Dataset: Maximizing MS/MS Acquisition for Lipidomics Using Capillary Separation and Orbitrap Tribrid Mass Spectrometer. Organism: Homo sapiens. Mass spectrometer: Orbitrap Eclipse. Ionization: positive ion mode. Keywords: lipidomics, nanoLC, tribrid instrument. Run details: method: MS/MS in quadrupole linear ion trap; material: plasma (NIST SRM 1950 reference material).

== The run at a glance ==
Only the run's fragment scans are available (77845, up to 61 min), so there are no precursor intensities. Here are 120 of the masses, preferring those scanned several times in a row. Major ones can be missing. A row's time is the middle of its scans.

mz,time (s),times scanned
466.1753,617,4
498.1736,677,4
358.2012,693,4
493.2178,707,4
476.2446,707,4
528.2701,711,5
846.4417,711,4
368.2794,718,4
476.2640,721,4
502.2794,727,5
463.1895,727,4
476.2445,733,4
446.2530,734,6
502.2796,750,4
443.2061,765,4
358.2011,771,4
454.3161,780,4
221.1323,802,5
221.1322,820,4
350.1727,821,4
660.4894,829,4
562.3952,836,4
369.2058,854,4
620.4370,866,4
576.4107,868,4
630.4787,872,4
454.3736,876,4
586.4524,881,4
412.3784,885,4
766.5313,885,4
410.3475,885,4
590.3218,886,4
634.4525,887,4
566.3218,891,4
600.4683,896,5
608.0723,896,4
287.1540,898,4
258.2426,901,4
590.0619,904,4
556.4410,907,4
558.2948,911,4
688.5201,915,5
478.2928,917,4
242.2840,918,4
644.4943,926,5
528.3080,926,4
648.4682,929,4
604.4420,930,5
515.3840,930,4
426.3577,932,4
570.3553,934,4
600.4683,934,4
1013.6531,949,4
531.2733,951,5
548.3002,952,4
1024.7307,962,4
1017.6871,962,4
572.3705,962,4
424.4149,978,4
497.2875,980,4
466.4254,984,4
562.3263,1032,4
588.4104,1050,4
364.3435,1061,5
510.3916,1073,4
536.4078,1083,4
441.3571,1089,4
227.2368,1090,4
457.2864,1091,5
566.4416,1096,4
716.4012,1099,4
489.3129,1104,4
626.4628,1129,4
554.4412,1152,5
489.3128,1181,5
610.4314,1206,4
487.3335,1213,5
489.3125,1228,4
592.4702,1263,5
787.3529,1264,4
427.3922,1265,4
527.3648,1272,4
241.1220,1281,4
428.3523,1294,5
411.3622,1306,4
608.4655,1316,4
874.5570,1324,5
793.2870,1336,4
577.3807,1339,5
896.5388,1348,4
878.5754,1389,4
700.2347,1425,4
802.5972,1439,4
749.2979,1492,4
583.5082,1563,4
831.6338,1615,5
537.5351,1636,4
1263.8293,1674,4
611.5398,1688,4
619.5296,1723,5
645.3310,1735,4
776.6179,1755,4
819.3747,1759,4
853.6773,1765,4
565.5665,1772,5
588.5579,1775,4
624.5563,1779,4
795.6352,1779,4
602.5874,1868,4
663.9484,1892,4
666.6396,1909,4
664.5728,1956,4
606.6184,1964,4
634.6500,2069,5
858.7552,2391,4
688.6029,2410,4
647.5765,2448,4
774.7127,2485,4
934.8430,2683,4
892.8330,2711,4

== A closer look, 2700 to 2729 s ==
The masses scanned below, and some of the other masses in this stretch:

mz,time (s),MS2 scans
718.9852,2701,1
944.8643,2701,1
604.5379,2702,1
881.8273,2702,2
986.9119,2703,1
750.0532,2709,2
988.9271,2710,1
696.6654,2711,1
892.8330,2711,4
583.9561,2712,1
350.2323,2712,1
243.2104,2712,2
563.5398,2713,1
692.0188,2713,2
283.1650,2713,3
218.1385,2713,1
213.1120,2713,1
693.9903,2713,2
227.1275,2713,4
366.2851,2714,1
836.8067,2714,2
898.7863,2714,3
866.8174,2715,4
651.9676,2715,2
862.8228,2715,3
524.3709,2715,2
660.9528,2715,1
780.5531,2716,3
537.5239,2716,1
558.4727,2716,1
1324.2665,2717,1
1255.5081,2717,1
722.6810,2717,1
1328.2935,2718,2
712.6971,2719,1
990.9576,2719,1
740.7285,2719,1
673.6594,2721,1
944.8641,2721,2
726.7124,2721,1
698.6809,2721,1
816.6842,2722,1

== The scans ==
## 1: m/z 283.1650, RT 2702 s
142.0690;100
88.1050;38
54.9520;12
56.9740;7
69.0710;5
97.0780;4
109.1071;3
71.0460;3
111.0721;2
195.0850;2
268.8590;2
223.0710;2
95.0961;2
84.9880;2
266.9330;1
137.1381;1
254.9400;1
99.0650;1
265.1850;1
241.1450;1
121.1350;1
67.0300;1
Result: Tentative composition C14H23N2O4+. This scan alone may not settle the call. Some main peaks are unassigned, so the spectrum may be mixed.

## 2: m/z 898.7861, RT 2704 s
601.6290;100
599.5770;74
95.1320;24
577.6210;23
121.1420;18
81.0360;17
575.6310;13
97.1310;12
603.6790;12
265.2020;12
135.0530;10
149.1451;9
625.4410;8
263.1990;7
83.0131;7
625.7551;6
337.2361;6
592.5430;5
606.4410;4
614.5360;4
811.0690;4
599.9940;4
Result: Composition C57H104NO6+; not identified further.

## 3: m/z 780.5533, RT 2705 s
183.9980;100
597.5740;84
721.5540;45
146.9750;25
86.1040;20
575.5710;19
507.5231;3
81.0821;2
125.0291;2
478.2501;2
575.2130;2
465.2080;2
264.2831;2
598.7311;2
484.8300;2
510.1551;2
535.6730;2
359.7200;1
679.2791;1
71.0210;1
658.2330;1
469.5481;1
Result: Tentative composition C42H80NNaO8P+. This ion alone may not settle the call.

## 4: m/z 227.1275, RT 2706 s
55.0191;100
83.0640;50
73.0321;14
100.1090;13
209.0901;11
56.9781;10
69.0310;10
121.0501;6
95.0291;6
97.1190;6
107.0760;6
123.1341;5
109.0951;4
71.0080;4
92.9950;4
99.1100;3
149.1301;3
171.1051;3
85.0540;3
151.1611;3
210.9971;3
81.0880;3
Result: Composition C12H19O4+; not identified further. This scan alone may not settle the call.

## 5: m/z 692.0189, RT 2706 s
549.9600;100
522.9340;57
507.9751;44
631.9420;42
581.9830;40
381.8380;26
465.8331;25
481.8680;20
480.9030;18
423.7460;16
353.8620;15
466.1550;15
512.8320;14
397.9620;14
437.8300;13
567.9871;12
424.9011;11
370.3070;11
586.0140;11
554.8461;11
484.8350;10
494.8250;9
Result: Reads as inorganic or metal-containing ion.

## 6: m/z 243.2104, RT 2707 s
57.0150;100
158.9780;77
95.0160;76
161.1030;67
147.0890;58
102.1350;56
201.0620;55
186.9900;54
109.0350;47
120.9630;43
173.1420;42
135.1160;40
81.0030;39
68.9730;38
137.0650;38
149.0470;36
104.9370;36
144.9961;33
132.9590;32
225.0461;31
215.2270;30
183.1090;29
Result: Formula: undetermined. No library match.

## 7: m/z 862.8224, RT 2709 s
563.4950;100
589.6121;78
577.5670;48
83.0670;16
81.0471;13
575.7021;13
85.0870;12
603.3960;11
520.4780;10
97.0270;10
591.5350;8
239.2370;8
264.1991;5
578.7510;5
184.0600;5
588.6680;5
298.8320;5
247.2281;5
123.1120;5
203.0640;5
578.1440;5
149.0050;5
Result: Tentative composition C55H108NO5+.

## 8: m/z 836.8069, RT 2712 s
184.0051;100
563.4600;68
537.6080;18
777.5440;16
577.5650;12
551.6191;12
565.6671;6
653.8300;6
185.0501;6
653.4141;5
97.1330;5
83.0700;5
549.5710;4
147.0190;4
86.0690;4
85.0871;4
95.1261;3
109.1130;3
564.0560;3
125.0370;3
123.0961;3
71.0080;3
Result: Tentative composition C53H106NO5+. This scan alone may not settle the call. Some main peaks are unassigned, so the spectrum may be mixed.

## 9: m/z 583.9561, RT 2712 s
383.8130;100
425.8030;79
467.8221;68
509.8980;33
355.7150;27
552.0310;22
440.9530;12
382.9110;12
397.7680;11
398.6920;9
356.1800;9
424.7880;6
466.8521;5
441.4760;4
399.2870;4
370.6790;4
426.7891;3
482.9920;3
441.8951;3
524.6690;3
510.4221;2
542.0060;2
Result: Reads as inorganic or metal-containing ion.

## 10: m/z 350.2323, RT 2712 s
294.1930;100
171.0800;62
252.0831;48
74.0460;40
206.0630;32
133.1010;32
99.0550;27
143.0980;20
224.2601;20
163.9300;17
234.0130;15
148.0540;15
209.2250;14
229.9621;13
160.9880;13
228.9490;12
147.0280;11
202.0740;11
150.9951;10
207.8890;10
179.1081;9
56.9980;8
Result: Composition C20H32NO4+; not identified further. This scan alone may not settle the call. Some main peaks are unassigned, so the spectrum may be mixed.

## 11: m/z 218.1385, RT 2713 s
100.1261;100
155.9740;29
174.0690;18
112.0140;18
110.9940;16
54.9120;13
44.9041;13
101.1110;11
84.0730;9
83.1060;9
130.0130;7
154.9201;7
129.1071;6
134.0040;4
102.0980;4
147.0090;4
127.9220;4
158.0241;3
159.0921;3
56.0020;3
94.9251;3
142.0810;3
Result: Tentative composition C10H20NO4+.

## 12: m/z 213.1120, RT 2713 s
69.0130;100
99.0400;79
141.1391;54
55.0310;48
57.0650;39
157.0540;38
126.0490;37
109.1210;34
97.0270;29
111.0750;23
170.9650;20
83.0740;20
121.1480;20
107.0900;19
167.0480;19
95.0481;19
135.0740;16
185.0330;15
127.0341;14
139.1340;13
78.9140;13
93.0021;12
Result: Tentative composition C11H17O4+. This scan alone may not settle the call. Some main peaks are unassigned, so the spectrum may be mixed.

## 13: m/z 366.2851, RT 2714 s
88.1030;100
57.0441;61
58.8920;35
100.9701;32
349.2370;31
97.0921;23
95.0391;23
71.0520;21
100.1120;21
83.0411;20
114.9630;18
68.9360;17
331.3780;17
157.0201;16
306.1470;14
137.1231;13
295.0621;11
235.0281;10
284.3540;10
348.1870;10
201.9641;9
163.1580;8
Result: Formula: undetermined. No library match.

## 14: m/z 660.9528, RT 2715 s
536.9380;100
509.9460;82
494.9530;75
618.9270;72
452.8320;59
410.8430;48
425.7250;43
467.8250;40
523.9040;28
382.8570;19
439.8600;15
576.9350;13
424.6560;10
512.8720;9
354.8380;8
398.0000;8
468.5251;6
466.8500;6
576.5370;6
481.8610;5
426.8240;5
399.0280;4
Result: Reads as inorganic or metal-containing ion.

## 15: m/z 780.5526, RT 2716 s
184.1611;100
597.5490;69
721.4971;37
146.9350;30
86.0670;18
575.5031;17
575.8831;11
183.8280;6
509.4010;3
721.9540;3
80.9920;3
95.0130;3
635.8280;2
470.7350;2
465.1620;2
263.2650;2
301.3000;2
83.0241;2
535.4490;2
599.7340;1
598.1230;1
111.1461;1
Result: Composition C42H80NNaO8P+; not identified further. This scan alone may not settle the call. Some main peaks are unassigned, so the spectrum may be mixed.

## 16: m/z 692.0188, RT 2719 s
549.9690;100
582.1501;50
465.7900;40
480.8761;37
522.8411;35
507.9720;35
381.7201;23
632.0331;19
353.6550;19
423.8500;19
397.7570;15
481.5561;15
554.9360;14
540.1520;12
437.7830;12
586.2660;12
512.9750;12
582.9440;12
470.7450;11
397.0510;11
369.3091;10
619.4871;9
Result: Reads as inorganic or metal-containing ion.

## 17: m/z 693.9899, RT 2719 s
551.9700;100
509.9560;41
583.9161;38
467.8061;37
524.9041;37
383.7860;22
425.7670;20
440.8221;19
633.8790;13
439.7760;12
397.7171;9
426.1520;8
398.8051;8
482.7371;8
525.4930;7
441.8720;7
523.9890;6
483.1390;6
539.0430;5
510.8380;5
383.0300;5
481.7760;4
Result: Reads as inorganic or metal-containing ion.

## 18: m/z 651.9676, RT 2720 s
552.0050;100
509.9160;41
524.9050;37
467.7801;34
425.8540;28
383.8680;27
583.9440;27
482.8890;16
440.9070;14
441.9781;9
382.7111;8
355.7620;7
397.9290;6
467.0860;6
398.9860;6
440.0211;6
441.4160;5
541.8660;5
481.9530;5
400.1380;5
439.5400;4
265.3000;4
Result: Reads as inorganic or metal-containing ion.

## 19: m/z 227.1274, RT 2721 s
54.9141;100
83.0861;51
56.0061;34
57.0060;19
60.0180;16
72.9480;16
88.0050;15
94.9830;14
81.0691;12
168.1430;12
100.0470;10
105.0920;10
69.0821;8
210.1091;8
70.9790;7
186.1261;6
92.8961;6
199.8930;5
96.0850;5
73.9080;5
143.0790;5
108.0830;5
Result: Tentative composition C12H19O4+. This scan alone may not settle the call. Some main peaks are unassigned, so the spectrum may be mixed.

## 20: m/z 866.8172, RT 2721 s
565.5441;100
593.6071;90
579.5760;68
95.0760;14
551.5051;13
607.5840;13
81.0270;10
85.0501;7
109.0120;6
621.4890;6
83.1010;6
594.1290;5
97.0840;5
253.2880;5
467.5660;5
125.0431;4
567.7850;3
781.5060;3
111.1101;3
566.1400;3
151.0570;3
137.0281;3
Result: Composition C54H108NO6+; not identified further.

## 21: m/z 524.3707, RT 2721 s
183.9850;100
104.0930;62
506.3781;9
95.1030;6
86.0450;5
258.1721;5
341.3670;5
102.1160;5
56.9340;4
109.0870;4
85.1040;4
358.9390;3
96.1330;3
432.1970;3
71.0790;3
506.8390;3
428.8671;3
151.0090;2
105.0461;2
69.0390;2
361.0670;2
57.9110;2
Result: Tentative composition C26H55NO7P+. This scan alone may not settle the call.

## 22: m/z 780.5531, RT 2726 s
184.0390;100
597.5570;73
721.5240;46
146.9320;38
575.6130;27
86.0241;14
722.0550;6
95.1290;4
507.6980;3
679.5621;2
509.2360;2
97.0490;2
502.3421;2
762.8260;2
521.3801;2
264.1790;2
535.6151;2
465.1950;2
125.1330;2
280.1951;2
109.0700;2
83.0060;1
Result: Likely the lipid PC 34:2 (C42H80NO8P, [M+Na]+). This ion alone may not settle the call.
Assigned peaks:
  86.0241 C3H4NO2+
  184.0390 C11H6NO2+
  575.6130 C40H79O+

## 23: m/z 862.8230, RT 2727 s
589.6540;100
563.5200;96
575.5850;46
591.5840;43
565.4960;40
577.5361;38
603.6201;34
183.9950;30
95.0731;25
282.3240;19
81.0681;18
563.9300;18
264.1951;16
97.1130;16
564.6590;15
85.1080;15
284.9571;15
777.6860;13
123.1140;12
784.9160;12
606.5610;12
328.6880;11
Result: Tentative composition C55H108NO5+. Some main peaks are unassigned, so the spectrum may be mixed.

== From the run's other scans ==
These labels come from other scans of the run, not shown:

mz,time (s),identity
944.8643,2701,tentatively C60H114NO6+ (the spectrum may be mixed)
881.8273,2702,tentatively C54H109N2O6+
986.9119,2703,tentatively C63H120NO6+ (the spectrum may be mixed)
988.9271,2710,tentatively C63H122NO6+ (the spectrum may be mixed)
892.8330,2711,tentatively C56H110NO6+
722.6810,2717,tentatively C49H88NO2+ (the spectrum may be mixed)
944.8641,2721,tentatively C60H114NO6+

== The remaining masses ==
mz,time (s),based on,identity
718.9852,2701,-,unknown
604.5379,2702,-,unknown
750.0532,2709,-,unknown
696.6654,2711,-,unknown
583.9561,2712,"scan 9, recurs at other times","probably an inorganic or metal-containing ion (perhaps background, or a peak's tail)"
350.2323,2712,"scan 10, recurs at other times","probably C20H32NO4+ (the spectrum may be mixed) (perhaps background, or a peak's tail)"
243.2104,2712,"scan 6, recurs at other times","unknown (perhaps background, or a peak's tail)"
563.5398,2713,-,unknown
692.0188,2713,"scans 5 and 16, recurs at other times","probably an inorganic or metal-containing ion (perhaps background, or a peak's tail)"
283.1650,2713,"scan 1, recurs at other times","tentatively C14H23N2O4+ (the spectrum may be mixed) (perhaps background, or a peak's tail)"
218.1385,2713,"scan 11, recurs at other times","tentatively C10H20NO4+ (perhaps background, or a peak's tail)"
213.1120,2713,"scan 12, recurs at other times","tentatively C11H17O4+ (the spectrum may be mixed) (perhaps background, or a peak's tail)"
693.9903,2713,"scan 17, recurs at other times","probably an inorganic or metal-containing ion (perhaps background, or a peak's tail)"
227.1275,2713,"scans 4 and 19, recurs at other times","probably C12H19O4+ (perhaps background, or a peak's tail)"
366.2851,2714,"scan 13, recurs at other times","unknown (perhaps background, or a peak's tail)"
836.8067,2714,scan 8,tentatively C53H106NO5+ (the spectrum may be mixed)
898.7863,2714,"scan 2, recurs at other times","probably C57H104NO6+ (perhaps background, or a peak's tail)"
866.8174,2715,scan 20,probably C54H108NO6+
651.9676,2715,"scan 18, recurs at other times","probably an inorganic or metal-containing ion (perhaps background, or a peak's tail)"
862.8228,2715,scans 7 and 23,tentatively C55H108NO5+
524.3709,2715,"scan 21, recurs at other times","tentatively C26H55NO7P+ (perhaps background, or a peak's tail)"
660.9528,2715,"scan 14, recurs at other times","probably an inorganic or metal-containing ion (perhaps background, or a peak's tail)"
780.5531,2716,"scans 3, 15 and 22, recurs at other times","likely PC 34:2, C42H80NO8P [M+Na]+ (perhaps background, or a peak's tail)"
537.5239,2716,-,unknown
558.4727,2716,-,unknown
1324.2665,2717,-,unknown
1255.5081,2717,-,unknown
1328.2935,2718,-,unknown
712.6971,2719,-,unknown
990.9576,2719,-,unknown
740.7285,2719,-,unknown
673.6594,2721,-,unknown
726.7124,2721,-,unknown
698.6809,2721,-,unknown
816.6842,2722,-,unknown